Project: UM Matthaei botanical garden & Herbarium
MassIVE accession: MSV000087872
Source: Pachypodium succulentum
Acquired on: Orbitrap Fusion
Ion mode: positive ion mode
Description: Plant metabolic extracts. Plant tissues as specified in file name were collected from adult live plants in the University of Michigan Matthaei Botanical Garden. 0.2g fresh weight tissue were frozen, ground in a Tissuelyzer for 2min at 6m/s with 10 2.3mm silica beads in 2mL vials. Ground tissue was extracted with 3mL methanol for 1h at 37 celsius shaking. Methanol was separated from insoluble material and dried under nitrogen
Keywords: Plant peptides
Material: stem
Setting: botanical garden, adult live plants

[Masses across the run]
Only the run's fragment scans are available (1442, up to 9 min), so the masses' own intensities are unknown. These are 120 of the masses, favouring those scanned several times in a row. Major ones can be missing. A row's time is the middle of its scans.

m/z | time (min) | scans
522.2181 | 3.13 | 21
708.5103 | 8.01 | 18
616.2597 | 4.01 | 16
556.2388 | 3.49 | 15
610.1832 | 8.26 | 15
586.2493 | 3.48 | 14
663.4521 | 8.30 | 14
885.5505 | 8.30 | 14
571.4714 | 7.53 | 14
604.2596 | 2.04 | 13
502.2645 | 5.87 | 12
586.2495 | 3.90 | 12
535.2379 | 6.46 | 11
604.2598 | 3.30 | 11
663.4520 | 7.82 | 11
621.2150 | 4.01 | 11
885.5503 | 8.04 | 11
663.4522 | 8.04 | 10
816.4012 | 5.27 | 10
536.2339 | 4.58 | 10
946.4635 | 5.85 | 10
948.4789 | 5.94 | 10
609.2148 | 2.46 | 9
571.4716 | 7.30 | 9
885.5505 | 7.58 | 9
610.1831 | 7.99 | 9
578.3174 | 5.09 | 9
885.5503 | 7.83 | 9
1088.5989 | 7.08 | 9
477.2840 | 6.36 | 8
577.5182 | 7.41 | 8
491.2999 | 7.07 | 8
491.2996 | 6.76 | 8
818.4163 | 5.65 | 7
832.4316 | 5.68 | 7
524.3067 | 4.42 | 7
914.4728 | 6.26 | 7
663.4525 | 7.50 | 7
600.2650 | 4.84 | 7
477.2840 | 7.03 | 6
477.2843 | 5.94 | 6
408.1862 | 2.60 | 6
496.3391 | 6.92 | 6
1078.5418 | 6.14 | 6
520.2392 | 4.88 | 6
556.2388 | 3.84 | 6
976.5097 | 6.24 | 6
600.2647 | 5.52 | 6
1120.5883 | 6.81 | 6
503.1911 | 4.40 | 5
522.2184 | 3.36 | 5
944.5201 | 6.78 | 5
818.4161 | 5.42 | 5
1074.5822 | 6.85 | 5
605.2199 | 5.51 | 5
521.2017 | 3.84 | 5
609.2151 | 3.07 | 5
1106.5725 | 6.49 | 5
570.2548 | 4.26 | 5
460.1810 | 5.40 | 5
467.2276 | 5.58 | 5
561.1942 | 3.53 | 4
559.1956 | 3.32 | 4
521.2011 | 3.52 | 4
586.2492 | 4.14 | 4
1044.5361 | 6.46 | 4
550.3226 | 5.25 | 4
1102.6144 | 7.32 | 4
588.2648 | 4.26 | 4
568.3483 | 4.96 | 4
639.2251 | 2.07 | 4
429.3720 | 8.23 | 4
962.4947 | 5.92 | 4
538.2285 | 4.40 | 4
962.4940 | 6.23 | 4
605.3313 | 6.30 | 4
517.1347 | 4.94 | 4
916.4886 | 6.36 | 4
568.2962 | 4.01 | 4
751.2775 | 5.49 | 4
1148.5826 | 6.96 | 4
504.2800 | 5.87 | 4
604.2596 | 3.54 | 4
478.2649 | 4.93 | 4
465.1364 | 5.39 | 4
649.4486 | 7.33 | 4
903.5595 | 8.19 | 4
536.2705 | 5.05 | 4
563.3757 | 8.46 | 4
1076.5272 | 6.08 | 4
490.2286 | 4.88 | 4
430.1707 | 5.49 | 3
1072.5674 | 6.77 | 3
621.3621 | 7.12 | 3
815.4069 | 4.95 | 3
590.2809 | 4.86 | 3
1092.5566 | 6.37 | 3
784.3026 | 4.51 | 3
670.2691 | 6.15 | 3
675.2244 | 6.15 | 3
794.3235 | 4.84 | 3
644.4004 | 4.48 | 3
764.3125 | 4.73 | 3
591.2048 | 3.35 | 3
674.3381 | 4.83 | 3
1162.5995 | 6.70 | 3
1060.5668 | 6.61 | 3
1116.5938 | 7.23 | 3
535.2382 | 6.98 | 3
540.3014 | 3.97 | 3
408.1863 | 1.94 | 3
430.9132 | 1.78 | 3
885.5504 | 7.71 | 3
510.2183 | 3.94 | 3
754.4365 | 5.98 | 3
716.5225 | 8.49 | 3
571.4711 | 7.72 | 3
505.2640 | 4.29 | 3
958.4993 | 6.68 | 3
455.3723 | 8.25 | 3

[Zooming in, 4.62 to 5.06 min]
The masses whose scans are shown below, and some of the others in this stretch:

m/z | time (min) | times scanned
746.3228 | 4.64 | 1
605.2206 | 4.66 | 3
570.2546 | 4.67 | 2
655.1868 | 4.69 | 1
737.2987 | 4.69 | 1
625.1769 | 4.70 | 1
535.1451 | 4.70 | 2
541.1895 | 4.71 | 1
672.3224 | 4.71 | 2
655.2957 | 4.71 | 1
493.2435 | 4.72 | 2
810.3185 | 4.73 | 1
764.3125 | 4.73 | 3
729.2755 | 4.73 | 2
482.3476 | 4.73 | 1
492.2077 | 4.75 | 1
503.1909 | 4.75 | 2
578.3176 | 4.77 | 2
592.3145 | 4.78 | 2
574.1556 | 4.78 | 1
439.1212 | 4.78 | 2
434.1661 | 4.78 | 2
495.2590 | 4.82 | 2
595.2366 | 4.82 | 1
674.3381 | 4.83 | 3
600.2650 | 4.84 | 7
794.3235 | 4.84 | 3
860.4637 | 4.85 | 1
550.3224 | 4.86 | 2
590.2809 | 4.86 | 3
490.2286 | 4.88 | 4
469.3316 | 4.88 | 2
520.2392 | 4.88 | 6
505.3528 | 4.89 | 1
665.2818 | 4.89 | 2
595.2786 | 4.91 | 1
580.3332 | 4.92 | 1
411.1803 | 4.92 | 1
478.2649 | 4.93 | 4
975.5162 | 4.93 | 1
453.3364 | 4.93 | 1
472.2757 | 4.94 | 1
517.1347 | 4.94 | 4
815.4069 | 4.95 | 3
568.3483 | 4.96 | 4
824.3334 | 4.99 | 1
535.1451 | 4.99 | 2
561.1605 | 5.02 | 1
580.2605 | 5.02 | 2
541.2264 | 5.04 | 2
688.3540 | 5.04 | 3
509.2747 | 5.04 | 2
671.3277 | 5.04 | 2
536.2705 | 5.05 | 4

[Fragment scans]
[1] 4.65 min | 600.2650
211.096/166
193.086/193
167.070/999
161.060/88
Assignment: C28H42NO13+; most likely C28H38O13 as [M+NH4]+. No structure assigned. Estimated probability 0.99.
Candidates for C28H38O13 [M+NH4]+, with the chance of each:
  COc1cc(C=CCO)cc(OC)c1OC(CO)Cc1cc(OC)c(OC2OC(CO)C(O)C(O)C2O)c(OC)c1 (in silico), p=0.07
  COc1cc(CC(COC2OC(CO)C(O)C(O)C2O)Oc2c(OC)cc(C=CCO)cc2OC)cc(OC)c1O (in silico), p=0.04
  other, p=0.89
Assigned peaks:
  161.060: C10H9O2+
  167.070: C9H11O3+
  193.086: C11H13O3+
  211.096: C11H15O4+

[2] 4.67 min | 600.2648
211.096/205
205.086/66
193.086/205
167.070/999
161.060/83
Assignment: C28H42NO13+; most likely C28H38O13 as [M+NH4]+. No structure assigned. Estimated probability 0.99.
Candidates for C28H38O13 [M+NH4]+, with the chance of each:
  COc1cc(C=CCO)cc(OC)c1OC(CO)Cc1cc(OC)c(OC2OC(CO)C(O)C(O)C2O)c(OC)c1 (in silico), p=0.07
  COc1cc(CC(COC2OC(CO)C(O)C(O)C2O)Oc2c(OC)cc(C=CCO)cc2OC)cc(OC)c1O (in silico), p=0.04
  other, p=0.89
Assigned peaks:
  161.060: C10H9O2+
  167.070: C9H11O3+
  193.086: C11H13O3+
  205.086: C12H13O3+
  211.096: C11H15O4+

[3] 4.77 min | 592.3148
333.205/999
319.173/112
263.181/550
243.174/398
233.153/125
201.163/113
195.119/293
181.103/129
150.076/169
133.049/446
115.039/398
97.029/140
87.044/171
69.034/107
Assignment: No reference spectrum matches. No confident formula. By mass alone: 115.039 C5H7O3+, 97.029 C5H5O2+, 87.044 C4H7O2+, 69.034 C4H5O+.

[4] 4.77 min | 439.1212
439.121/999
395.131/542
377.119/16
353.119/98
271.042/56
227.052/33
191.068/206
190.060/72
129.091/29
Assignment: C18H24NaO11+; most likely C18H24O11 as [M+Na]+. No structure assigned. Estimated probability 0.94.
Candidates for C18H24O11 [M+Na]+, with the chance of each:
  COc1cc(C)cc(OC)c1OC1OC(COC(=O)CC(=O)O)C(O)C(O)C1O (in silico), p=0.15
  COc1cc(CCO)ccc1OC1OC(COC(=O)CC(=O)O)C(O)C(O)C1O (in silico), p=0.03
  other, p=0.82
Assigned peaks:
  129.091: C7H13O2+
  190.060: C9H11NaO3+•
  191.068: C9H12NaO3+
  227.052: C8H12NaO6+
  271.042: C9H12NaO8+
  353.119: C15H22NaO8+
  395.131: C17H24NaO9+
  439.121: C18H24NaO11+ (precursor)

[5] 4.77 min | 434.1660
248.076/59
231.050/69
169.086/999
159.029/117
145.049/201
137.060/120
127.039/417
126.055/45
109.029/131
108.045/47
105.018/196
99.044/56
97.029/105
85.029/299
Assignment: Elutes with scan 4, and the two masses fit one molecule, C18H24O11, as [M+Na]+ there and [M+NH4]+ here. That would make the ion C18H28NO11+.
Assigned peaks:
  85.029: C4H5O2+
  97.029: C5H5O2+
  99.044: C5H7O2+
  105.018: C3H5O4+
  109.029: C6H5O2+
  127.039: C6H7O3+
  137.060: C8H9O2+
  159.029: C6H7O5+
  169.086: C9H13O3+
  231.050: C9H11O7+
  248.076: C9H14NO7+

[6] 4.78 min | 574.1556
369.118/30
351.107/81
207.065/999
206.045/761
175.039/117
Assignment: C27H28NO13+; most likely C27H27NO13 as [M+H]+. No structure assigned. Estimated probability 0.98. Class: Organooxygen compounds.
Assigned peaks:
  175.039: C10H7O3+
  206.045: C10H8NO4+
  207.065: C11H11O4+
  351.107: C17H19O8+

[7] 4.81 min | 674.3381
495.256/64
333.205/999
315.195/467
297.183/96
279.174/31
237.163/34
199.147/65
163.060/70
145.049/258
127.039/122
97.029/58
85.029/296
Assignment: C32H52NO14+; most likely C32H48O14 as [M+NH4]+. No structure assigned. Estimated probability 0.99. Class: Prenol lipids.
Assigned peaks:
  85.029: C4H5O2+
  97.029: C5H5O2+
  127.039: C6H7O3+
  163.060: C6H11O5+
  199.147: C15H19+
  297.183: C20H25O2+
  315.195: C20H27O3+
  333.205: C20H29O4+
  495.256: C26H39O9+

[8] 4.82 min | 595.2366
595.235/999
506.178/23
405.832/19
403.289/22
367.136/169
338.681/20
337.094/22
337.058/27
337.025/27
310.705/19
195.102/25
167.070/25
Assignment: Ion formula probably C27H40NaO13+. Estimated probability 0.51.
Assigned peaks:
  167.070: C9H11O3+
  195.102: C11H15O3+
  367.136: C16H24NaO8+
  595.235: C27H40NaO13+ (precursor)

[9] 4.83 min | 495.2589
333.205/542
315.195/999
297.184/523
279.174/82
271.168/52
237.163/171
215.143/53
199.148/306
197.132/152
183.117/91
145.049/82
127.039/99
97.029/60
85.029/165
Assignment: C26H39O9+; most likely C26H38O9 as [M+H]+. No structure assigned. Estimated probability 0.82.
Assigned peaks:
  85.029: C4H5O2+
  97.029: C5H5O2+
  127.039: C6H7O3+
  183.117: C14H15+
  197.132: C15H17+
  199.148: C15H19+
  215.143: C15H19O+
  237.163: C18H21+
  271.168: C18H23O2+
  297.184: C20H25O2+
  315.195: C20H27O3+
  333.205: C20H29O4+

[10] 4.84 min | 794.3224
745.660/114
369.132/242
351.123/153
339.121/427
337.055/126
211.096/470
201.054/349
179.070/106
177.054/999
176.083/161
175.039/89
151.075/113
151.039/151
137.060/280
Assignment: C38H52NO17+; most likely C38H48O17 as [M+NH4]+. No structure assigned. Estimated probability 0.87. Class: Lignan glycosides. This scan alone may not settle the call.
Assigned peaks:
  137.060: C8H9O2+
  151.039: C8H7O3+
  151.075: C9H11O2+
  175.039: C10H7O3+
  176.083: C11H12O2+•
  177.054: C10H9O3+
  179.070: C10H11O3+
  201.054: C12H9O3+
  211.096: C11H15O4+
  337.055: C15H13O9+
  339.121: C20H19O5+
  351.123: C21H19O5+
  369.132: C21H21O6+

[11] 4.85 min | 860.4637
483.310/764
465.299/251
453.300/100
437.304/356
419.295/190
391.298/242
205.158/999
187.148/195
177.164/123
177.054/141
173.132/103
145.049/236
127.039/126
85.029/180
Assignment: C42H70NO17+; most likely C42H66O17 as [M+NH4]+. No structure assigned. Estimated probability 0.98.
Assigned peaks:
  85.029: C4H5O2+
  127.039: C6H7O3+
  173.132: C13H17+
  177.054: C10H9O3+
  177.164: C13H21+
  187.148: C14H19+
  205.158: C14H21O+
  391.298: C28H39O+
  419.295: C29H39O2+
  437.304: C29H41O3+
  453.300: C29H41O4+
  465.299: C30H41O4+
  483.310: C30H43O5+

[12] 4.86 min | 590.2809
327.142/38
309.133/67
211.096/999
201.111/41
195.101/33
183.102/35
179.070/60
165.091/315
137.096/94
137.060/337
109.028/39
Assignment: C27H44NO13+; most likely C27H40O13 as [M+NH4]+. No structure assigned. Estimated probability 0.97.
Assigned peaks:
  137.060: C8H9O2+
  137.096: C9H13O+
  165.091: C10H13O2+
  179.070: C10H11O3+
  211.096: C11H15O4+
  309.133: C16H21O6+

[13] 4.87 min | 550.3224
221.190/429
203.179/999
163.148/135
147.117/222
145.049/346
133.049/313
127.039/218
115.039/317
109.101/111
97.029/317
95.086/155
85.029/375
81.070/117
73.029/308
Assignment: Level 3: related to the [M+NH4]+ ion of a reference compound, CC(O)C=CC1C(C)CC(OC2OC(COC3OCC(O)(CO)C3O)C(O)C(O)C2O)CC1(C)C, with +C2H2 (+26.0157 Da). That gives C26H44O11 ([M+NH4]+). Likely change: C2H2 more (two carbons and a double bond). The link is tentative.
Assigned peaks:
  81.070: C6H9+
  85.029: C4H5O2+
  95.086: C7H11+
  97.029: C5H5O2+
  109.101: C8H13+
  115.039: C5H7O3+
  127.039: C6H7O3+
  133.049: C5H9O4+
  147.117: C11H15+
  163.148: C12H19+
  203.179: C15H23+
  221.190: C15H25O+

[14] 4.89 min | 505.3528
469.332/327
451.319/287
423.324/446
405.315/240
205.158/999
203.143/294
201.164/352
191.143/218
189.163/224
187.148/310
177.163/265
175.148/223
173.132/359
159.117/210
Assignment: C30H49O6+; most likely C30H48O6 as [M+H]+. No structure assigned. Estimated probability 0.98. Class: Prenol lipids.
Candidates for C30H48O6 [M+H]+, with the chance of each:
  Myrianthic acid, CC1CCC2(C(=O)O)CCC3(C)C(=CCC4C5(C)CC(O)C(O)C(C)(CO)C5CCC43C)C2C1(C)O, p=0.15
  Arjungenin, CC1(C)CCC2(C(=O)O)CCC3(C)C(=CCC4C5(C)CC(O)C(O)C(C)(CO)C5CCC43C)C2C1O, p=0.10
  1,2,3,19-Tetrahydroxyurs-12-en-28-oic acid, CC1CCC2(C(=O)O)CCC3(C)C(=CCC4C5(C)C(O)C(O)C(O)C(C)(C)C5CCC43C)C2C1(C)O, p=0.04
  other, p=0.71
Assigned peaks:
  159.117: C12H15+
  173.132: C13H17+
  175.148: C13H19+
  177.163: C13H21+
  187.148: C14H19+
  189.163: C14H21+
  191.143: C13H19O+
  201.164: C15H21+
  203.143: C14H19O+
  205.158: C14H21O+
  405.315: C29H41O+
  423.324: C29H43O2+
  451.319: C30H43O3+
  469.332: C30H45O4+

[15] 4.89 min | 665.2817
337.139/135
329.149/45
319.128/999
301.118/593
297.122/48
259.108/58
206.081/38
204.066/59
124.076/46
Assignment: Ion formula probably C34H41N4O10+. Estimated probability 0.89. Class: Tetrapyrroles and derivatives. This scan alone may not settle the call.
Assigned peaks:
  124.076: C7H10NO+
  204.066: C11H10NO3+
  259.108: C14H15N2O3+
  297.122: C17H17N2O3+
  301.118: C16H17N2O4+
  319.128: C16H19N2O5+
  329.149: C18H21N2O4+
  337.139: C16H21N2O6+

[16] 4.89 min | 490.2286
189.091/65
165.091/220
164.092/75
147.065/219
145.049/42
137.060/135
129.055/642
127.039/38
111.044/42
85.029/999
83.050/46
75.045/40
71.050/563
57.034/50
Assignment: Tentatively Eugenol rutinoside, C=CCc1ccc(OC2OC(COC3OC(C)C(O)C(O)C3O)C(O)C(O)C2O)c(OC)c1 or a related isomer (C22H32O11, [M+NH4]+). Estimated probability 0.52.
Candidates for C22H32O11 [M+NH4]+, with the chance of each:
  Eugenol rutinoside, C=CCc1ccc(OC2OC(COC3OC(C)C(O)C(O)C3O)C(O)C(O)C2O)c(OC)c1, p=0.35
  other, p=0.65
Assigned peaks:
  57.034: C3H5O+
  71.050: C4H7O+
  75.045: C3H7O2+
  83.050: C5H7O+
  85.029: C4H5O2+
  111.044: C6H7O2+
  129.055: C6H9O3+
  137.060: C8H9O2+
  147.065: C6H11O4+
  164.092: C6H14NO4+
  165.091: C10H13O2+
  189.091: C12H13O2+

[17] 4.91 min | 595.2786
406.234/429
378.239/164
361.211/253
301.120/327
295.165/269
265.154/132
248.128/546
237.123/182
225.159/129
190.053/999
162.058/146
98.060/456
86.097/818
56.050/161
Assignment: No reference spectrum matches. No confident formula. By mass alone: 98.060 C5H8NO+, 86.097 C5H12N+, 56.050 C3H6N+. Possible markers: 86.097 (leucine or isoleucine immonium).

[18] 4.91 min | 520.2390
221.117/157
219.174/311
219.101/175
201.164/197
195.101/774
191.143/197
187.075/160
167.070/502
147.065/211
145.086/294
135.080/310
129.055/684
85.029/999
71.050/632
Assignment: C23H38NO12+; most likely C23H34O12 as [M+NH4]+. No structure assigned. Estimated probability 0.94.
Candidates for C23H34O12 [M+NH4]+, with the chance of each:
  CC=Cc1cc(OC)c(OC2OC(COC3OC(C)C(O)C(O)C3O)C(O)C(O)C2O)c(OC)c1, p=0.26
  other, p=0.74
Assigned peaks:
  71.050: C4H7O+
  85.029: C4H5O2+
  129.055: C6H9O3+
  135.080: C9H11O+
  145.086: C7H13O3+
  147.065: C6H11O4+
  167.070: C9H11O3+
  187.075: C12H11O2+
  191.143: C13H19O+
  195.101: C11H15O3+
  201.164: C15H21+
  219.101: C13H15O3+
  219.174: C15H23O+
  221.117: C13H17O3+

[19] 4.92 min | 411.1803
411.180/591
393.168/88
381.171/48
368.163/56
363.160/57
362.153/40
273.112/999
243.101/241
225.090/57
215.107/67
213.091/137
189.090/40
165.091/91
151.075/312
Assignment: Ion formula probably C24H27O6+. Estimated probability 0.83.
Assigned peaks:
  151.075: C9H11O2+
  165.091: C10H13O2+
  213.091: C14H13O2+
  215.107: C14H15O2+
  225.090: C15H13O2+
  243.101: C15H15O3+
  273.112: C16H17O4+
  363.160: C23H23O4+
  381.171: C23H25O5+
  393.168: C24H25O5+
  411.180: C24H27O6+ (precursor)

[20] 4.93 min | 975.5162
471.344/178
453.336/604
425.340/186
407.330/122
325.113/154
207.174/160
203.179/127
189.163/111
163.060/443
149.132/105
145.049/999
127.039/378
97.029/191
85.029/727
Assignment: Ion formula C48H79O20+; adduct and structure open. Estimated probability 0.98. Class: Prenol lipids.
Assigned peaks:
  85.029: C4H5O2+
  97.029: C5H5O2+
  127.039: C6H7O3+
  149.132: C11H17+
  163.060: C6H11O5+
  189.163: C14H21+
  203.179: C15H23+
  207.174: C14H23O+
  325.113: C12H21O10+
  407.330: C29H43O+
  425.340: C29H45O2+
  453.336: C30H45O3+
  471.344: C30H47O4+

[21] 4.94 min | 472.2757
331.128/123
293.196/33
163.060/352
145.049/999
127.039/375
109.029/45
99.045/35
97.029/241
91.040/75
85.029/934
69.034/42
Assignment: C20H42NO11+; most likely C20H38O11 as [M+NH4]+. No structure assigned. Estimated probability 0.98. Class: Fatty Acyls.
Candidates for C20H38O11 [M+NH4]+, with the chance of each:
  CCCCCCCCOC1OC(CO)C(OC2OC(CO)C(O)C(O)C2O)C(O)C1O, p=0.18
  other, p=0.82
Assigned peaks:
  69.034: C4H5O+
  85.029: C4H5O2+
  91.040: C3H7O3+
  97.029: C5H5O2+
  109.029: C6H5O2+
  127.039: C6H7O3+
  163.060: C6H11O5+

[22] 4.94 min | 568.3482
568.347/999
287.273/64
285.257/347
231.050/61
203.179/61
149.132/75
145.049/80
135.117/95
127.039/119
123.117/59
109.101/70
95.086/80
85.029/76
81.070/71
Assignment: Ion formula probably C30H50NO9+. Estimated probability 0.81.
Assigned peaks:
  81.070: C6H9+
  85.029: C4H5O2+
  95.086: C7H11+
  109.101: C8H13+
  123.117: C9H15+
  127.039: C6H7O3+
  135.117: C10H15+
  149.132: C11H17+
  203.179: C15H23+
  231.050: C9H11O7+
  285.257: C21H33+
  287.273: C21H35+
  568.347: C30H50NO9+ (precursor)

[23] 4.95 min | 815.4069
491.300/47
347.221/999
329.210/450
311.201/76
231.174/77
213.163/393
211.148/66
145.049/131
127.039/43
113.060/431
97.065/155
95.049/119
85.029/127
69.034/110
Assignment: Level 3: related to the [M+H]+ ion of Echujin, COC1CC(OC2CCC3(C)C(CCC4C3CCC3(C)C(C5=CC(=O)OC5)CCC43O)C2)OC(C)C1OC1OC(COC2OC(CO)C(O)C(O)C2O)C(O)C(O)C1O, with -C2H4 (-28.0313 Da). Likely C40H62O17, observed as [M+H]+. Treat the relationship as a lead only.
Assigned peaks:
  69.034: C4H5O+
  85.029: C4H5O2+
  95.049: C6H7O+
  97.065: C6H9O+
  113.060: C6H9O2+
  311.201: C21H27O2+
  329.210: C21H29O3+
  347.221: C21H31O4+

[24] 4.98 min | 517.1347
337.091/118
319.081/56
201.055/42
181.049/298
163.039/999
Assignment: C25H25O12+; most likely C25H24O12 as [M+H]+. No structure assigned. Estimated probability 0.80.
Candidates, with the chance of each:
  Isochlorogenic acid A, O=C(C=Cc1ccc(O)c(O)c1)OC1CC(O)(C(=O)O)CC(OC(=O)C=Cc2ccc(O)c(O)c2)C1O as [M+H]+, p=0.22
  COc1cc(C(=O)OC2CC(O)(C(=O)O)CC(O)C2OC(=O)C=Cc2ccc(O)c(O)c2)cc(OC)c1O as [M+H-H2O]+, p=0.10
  COc1cc(C(=O)OC2C(O)CC(O)(C(=O)O)CC2OC(=O)C=Cc2ccc(O)c(O)c2)cc(OC)c1O as [M+H-H2O]+, p=0.08
  COc1cc(C(=O)OC2C=C(C(=O)O)CC(OC(=O)C=Cc3ccc(O)c(O)c3)C2O)cc(OC)c1O as [M+H]+ (in silico), p=0.03
  other, p=0.57
Assigned peaks:
  163.039: C9H7O3+
  181.049: C9H9O4+
  201.055: C12H9O3+
  319.081: C16H15O7+
  337.091: C16H17O8+

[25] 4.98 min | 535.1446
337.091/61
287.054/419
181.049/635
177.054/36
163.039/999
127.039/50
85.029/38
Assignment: C25H27O13+; most likely C25H26O13 as [M+H]+. No structure assigned. Estimated probability 0.98. Class: Organooxygen compounds.
Assigned peaks:
  127.039: C6H7O3+
  163.039: C9H7O3+
  181.049: C9H9O4+
  287.054: C15H11O6+
  337.091: C16H17O8+

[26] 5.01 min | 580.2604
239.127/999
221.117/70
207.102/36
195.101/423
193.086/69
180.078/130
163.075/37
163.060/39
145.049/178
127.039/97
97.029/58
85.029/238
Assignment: C25H42NO14+; most likely C25H38O14 as [M+NH4]+. No structure assigned. Estimated probability 0.98.
Assigned peaks:
  85.029: C4H5O2+
  97.029: C5H5O2+
  127.039: C6H7O3+
  180.078: C10H12O3+•
  193.086: C11H13O3+
  195.101: C11H15O3+
  221.117: C13H17O3+
  239.127: C13H19O4+

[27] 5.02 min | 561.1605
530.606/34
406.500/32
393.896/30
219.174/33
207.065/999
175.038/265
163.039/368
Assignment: C27H29O13+; most likely C27H28O13 as [M+H]+. No structure assigned. Estimated probability 0.96. Class: Organooxygen compounds.
Candidates for C27H28O13 [M+H]+, with the chance of each:
  5-O-caffeoyl-4-O-sinapoylquinic acid, COc1cc(C=CC(=O)OC2C(O)CC(O)(C(=O)O)CC2OC(=O)C=Cc2ccc(O)c(O)c2)cc(OC)c1O, p=0.19
  COc1cc(C=CC(=O)OC2(C(=O)O)CC(O)C(O)C(OC(=O)C=Cc3ccc(O)c(O)c3)C2)cc(OC)c1O, p=0.11
  COc1cc(C=CC(=O)OC2CC(O)(C(=O)O)CC(O)C2OC(=O)C=Cc2ccc(O)c(O)c2)cc(OC)c1O (in silico), p=0.10
  COc1cc(C=CC(=O)OC2CC(O)(C(=O)O)CC(OC(=O)C=Cc3ccc(O)c(O)c3)C2O)cc(OC)c1O (in silico), p=0.04
  other, p=0.56
Assigned peaks:
  163.039: C9H7O3+
  175.038: C10H7O3+
  207.065: C11H11O4+

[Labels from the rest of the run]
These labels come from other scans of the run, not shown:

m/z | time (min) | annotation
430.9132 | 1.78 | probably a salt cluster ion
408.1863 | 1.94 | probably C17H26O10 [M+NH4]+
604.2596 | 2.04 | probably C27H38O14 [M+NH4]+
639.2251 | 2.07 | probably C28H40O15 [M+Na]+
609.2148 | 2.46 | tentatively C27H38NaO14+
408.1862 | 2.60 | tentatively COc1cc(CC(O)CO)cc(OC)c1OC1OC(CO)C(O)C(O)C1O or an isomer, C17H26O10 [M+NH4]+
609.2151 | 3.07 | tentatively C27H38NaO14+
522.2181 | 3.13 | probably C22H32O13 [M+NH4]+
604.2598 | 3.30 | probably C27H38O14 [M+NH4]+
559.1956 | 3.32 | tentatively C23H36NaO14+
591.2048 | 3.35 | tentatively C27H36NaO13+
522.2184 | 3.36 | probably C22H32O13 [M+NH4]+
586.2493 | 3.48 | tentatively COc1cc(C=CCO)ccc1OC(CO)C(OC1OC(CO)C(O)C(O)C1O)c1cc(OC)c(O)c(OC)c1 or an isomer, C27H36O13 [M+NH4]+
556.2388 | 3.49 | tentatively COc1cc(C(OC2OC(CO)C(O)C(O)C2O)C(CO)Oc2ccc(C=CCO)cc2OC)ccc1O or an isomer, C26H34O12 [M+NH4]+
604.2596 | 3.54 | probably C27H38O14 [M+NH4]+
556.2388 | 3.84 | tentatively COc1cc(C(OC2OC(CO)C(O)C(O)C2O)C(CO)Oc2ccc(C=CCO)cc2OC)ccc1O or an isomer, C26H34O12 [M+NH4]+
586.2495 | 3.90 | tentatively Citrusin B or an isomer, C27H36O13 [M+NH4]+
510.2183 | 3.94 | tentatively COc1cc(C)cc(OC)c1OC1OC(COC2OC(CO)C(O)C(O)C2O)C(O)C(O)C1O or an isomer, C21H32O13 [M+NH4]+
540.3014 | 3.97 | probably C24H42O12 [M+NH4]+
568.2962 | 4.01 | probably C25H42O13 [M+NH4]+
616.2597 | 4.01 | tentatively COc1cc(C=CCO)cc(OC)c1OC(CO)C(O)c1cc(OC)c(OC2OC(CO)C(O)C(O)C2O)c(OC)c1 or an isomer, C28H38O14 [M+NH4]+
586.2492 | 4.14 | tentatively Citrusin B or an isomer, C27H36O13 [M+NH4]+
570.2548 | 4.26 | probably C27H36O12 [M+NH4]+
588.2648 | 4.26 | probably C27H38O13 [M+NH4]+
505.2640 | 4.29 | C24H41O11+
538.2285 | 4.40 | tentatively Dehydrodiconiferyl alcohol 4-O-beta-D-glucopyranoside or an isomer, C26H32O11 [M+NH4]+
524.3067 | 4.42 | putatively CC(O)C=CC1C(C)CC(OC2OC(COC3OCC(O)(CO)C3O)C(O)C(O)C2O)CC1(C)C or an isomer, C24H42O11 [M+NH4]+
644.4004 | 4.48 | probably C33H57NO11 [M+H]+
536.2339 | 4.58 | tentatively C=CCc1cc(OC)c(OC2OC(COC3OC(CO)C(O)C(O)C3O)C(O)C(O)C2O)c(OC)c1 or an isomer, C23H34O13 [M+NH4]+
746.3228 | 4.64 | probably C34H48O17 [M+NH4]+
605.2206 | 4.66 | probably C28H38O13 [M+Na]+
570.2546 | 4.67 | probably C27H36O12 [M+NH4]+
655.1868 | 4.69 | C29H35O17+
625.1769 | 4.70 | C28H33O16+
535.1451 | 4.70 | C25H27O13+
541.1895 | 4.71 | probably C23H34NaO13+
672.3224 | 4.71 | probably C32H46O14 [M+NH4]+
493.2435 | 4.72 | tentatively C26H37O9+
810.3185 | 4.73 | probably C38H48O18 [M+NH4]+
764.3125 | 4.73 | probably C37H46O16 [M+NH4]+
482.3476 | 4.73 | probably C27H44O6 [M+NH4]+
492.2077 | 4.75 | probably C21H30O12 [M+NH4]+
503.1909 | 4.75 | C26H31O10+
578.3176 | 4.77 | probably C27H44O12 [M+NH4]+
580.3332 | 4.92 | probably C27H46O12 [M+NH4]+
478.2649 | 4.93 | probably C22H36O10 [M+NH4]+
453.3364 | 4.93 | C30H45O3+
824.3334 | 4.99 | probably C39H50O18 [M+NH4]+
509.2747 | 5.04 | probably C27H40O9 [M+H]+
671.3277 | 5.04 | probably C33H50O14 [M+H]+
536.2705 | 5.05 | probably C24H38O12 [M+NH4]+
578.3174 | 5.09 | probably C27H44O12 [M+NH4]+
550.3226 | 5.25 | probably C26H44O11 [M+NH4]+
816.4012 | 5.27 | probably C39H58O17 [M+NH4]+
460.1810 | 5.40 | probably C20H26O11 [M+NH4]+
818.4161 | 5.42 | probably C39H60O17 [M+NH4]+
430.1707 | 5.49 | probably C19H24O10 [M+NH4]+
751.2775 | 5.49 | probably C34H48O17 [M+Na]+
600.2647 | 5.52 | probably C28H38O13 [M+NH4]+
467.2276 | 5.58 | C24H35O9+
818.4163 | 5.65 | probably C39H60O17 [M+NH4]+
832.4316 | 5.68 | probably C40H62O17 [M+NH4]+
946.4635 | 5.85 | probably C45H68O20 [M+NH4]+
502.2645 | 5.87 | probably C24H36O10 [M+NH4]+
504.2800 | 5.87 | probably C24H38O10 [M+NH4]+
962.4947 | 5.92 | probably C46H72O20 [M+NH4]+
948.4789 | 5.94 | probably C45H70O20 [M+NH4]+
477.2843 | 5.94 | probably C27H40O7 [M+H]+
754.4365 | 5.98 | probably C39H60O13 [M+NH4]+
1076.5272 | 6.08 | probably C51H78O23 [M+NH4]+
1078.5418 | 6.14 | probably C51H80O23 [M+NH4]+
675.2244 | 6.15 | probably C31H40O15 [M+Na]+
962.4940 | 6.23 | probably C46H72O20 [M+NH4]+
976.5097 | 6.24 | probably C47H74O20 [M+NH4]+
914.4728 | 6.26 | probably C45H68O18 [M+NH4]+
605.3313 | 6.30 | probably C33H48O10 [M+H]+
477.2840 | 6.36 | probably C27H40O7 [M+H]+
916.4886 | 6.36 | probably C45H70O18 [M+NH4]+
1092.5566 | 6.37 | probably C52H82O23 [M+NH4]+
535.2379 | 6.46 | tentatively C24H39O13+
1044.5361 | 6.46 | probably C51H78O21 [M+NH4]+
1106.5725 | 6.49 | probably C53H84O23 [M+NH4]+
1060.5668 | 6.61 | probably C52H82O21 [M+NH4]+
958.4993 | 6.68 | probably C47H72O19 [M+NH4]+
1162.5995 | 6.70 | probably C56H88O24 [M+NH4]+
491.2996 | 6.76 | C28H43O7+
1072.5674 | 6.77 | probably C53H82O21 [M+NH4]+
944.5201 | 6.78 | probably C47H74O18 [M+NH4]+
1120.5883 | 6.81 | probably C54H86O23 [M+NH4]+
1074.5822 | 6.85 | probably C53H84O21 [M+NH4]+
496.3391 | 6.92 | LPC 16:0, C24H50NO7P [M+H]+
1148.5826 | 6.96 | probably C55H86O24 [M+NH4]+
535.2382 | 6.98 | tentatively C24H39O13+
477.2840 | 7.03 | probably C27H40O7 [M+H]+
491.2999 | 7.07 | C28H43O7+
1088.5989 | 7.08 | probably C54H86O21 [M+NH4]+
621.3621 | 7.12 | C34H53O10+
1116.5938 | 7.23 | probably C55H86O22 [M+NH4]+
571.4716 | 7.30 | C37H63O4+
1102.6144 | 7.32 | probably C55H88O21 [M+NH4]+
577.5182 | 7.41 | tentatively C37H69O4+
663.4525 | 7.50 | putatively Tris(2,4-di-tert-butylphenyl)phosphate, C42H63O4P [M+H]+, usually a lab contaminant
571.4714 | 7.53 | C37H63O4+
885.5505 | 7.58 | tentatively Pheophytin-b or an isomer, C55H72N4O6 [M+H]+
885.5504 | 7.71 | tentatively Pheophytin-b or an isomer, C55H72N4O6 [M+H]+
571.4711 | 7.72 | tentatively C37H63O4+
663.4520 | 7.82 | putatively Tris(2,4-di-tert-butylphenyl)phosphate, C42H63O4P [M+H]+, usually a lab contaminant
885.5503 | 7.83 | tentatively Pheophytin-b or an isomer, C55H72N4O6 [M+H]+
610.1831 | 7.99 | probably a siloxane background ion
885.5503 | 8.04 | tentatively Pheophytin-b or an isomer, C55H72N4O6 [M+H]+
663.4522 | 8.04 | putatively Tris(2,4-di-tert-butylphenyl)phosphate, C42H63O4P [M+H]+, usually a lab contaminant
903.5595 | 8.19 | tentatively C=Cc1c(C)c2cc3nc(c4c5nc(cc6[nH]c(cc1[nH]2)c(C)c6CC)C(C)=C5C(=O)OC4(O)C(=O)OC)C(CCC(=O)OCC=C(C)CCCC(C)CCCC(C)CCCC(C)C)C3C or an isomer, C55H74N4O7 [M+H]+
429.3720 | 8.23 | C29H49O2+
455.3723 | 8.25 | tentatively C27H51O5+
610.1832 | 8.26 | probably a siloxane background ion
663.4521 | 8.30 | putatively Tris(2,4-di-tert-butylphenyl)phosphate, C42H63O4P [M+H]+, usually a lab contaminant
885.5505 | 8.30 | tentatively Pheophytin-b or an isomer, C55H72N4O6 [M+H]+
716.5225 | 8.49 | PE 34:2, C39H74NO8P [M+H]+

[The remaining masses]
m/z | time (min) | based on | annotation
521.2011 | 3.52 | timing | probably [M+H-H2O]+ of the molecule that gives 556.2388 (C26H34O12)
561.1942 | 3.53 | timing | probably [M+Na]+ of the molecule that gives 556.2388 (C26H34O12)
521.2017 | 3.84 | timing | probably [M+H-H2O]+ of the molecule that gives 556.2388 (C26H34O12)
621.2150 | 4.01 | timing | probably [M+Na]+ of the molecule that gives 616.2597 (C28H38O14)
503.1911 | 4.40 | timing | probably [M+H-H2O]+ of the molecule that gives 538.2285 (C26H32O11)
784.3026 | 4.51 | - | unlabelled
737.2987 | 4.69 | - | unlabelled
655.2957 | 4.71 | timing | probably [M+H]+ of the molecule that gives 672.3224 (C32H46O14)
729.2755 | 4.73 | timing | probably [M+H-H2O]+ of the molecule that gives 764.3125 (C37H46O16)
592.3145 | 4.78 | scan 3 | unlabelled
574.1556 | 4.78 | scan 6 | probably C27H27NO13 [M+H]+
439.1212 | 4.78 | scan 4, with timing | probably [M+Na]+ of the molecule that gives 434.1661 (C18H24O11)
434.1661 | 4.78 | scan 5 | probably C18H24O11 [M+NH4]+
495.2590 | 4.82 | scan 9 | probably C26H38O9 [M+H]+
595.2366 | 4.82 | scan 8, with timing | probably [M+Na]+ of the molecule that gives 590.2809 (C27H40O13)
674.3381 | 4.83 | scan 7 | probably C32H48O14 [M+NH4]+
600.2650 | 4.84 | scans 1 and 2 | probably C28H38O13 [M+NH4]+
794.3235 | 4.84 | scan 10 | probably C38H48O17 [M+NH4]+
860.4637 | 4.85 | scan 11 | probably C42H66O17 [M+NH4]+
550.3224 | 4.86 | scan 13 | probably C26H44O11 [M+NH4]+
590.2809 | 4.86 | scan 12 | probably C27H40O13 [M+NH4]+
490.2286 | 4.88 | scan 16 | tentatively Eugenol rutinoside or an isomer, C22H32O11 [M+NH4]+
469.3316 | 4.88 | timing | probably [M+H-2H2O]+ of the molecule that gives 505.3528 (C30H48O6)
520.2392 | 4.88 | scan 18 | probably C23H34O12 [M+NH4]+
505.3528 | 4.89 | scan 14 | probably C30H48O6 [M+H]+
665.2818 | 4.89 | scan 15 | tentatively C34H41N4O10+
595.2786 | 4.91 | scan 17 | unlabelled
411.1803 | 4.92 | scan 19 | tentatively C24H27O6+
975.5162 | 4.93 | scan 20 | C48H79O20+
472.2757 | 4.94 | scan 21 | probably C20H38O11 [M+NH4]+
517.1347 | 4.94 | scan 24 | probably C25H24O12 [M+H]+
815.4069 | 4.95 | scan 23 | probably C40H62O17 [M+H]+
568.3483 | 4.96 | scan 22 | tentatively C30H50NO9+
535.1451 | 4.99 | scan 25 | probably C25H26O13 [M+H]+
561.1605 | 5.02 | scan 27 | probably C27H28O13 [M+H]+
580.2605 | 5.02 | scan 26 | probably C25H38O14 [M+NH4]+
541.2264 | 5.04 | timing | probably [M+Na]+ of the molecule that gives 536.2705 (C24H38O12)
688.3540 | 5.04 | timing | probably [M+NH4]+ of the molecule that gives 671.3277 (C33H50O14)
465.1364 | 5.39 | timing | probably [M+Na]+ of the molecule that gives 460.1810 (C20H26O11)
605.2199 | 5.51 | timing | probably [M+Na]+ of the molecule that gives 600.2647 (C28H38O13)
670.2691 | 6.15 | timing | probably [M+NH4]+ of the molecule that gives 675.2244 (C31H40O15)
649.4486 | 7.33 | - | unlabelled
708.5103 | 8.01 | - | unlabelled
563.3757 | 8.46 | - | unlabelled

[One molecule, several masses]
- At 3.49 min, 3 masses probably come from one molecule, tentatively COc1cc(C(OC2OC(CO)C(O)C(O)C2O)C(CO)Oc2ccc(C=CCO)cc2OC)ccc1O or an isomer (C26H34O12): 556.2388 [M+NH4]+, 561.1942 [M+Na]+ and 521.2011 [M+H-H2O]+.
- At 3.84 min, 2 masses probably come from one molecule, tentatively COc1cc(C(OC2OC(CO)C(O)C(O)C2O)C(CO)Oc2ccc(C=CCO)cc2OC)ccc1O or an isomer (C26H34O12): 556.2388 [M+NH4]+ and 521.2017 [M+H-H2O]+.
- At 4.01 min, 2 masses probably come from one molecule, tentatively COc1cc(C=CCO)cc(OC)c1OC(CO)C(O)c1cc(OC)c(OC2OC(CO)C(O)C(O)C2O)c(OC)c1 or an isomer (C28H38O14): 616.2597 [M+NH4]+ and 621.2150 [M+Na]+.
- At 4.40 min, 2 masses probably come from one molecule, tentatively Dehydrodiconiferyl alcohol 4-O-beta-D-glucopyranoside or an isomer (C26H32O11): 538.2285 [M+NH4]+ and 503.1911 [M+H-H2O]+.
- At 4.71 min, 2 masses probably come from one molecule, C32H46O14: 672.3224 [M+NH4]+ and 655.2957 [M+H]+.
- At 4.73 min, 2 masses probably come from one molecule, C37H46O16: 764.3125 [M+NH4]+ and 729.2755 [M+H-H2O]+.
- At 4.78 min, 2 masses probably come from one molecule, C18H24O11: 434.1661 [M+NH4]+ and 439.1212 [M+Na]+.
- At 4.86 min, 2 masses probably come from one molecule, C27H40O13: 590.2809 [M+NH4]+ and 595.2366 [M+Na]+.
- At 4.89 min, 2 masses probably come from one molecule, C30H48O6: 505.3528 [M+H]+ and 469.3316 [M+H-2H2O]+.
- At 5.04 min, 2 masses probably come from one molecule, C33H50O14: 671.3277 [M+H]+ and 688.3540 [M+NH4]+.
- At 5.05 min, 2 masses probably come from one molecule, C24H38O12: 536.2705 [M+NH4]+ and 541.2264 [M+Na]+.
- At 5.40 min, 2 masses probably come from one molecule, C20H26O11: 460.1810 [M+NH4]+ and 465.1364 [M+Na]+.
- At 5.52 min, 2 masses probably come from one molecule, C28H38O13: 600.2647 [M+NH4]+ and 605.2199 [M+Na]+.
- At 6.15 min, 2 masses probably come from one molecule, C31H40O15: 675.2244 [M+Na]+ and 670.2691 [M+NH4]+.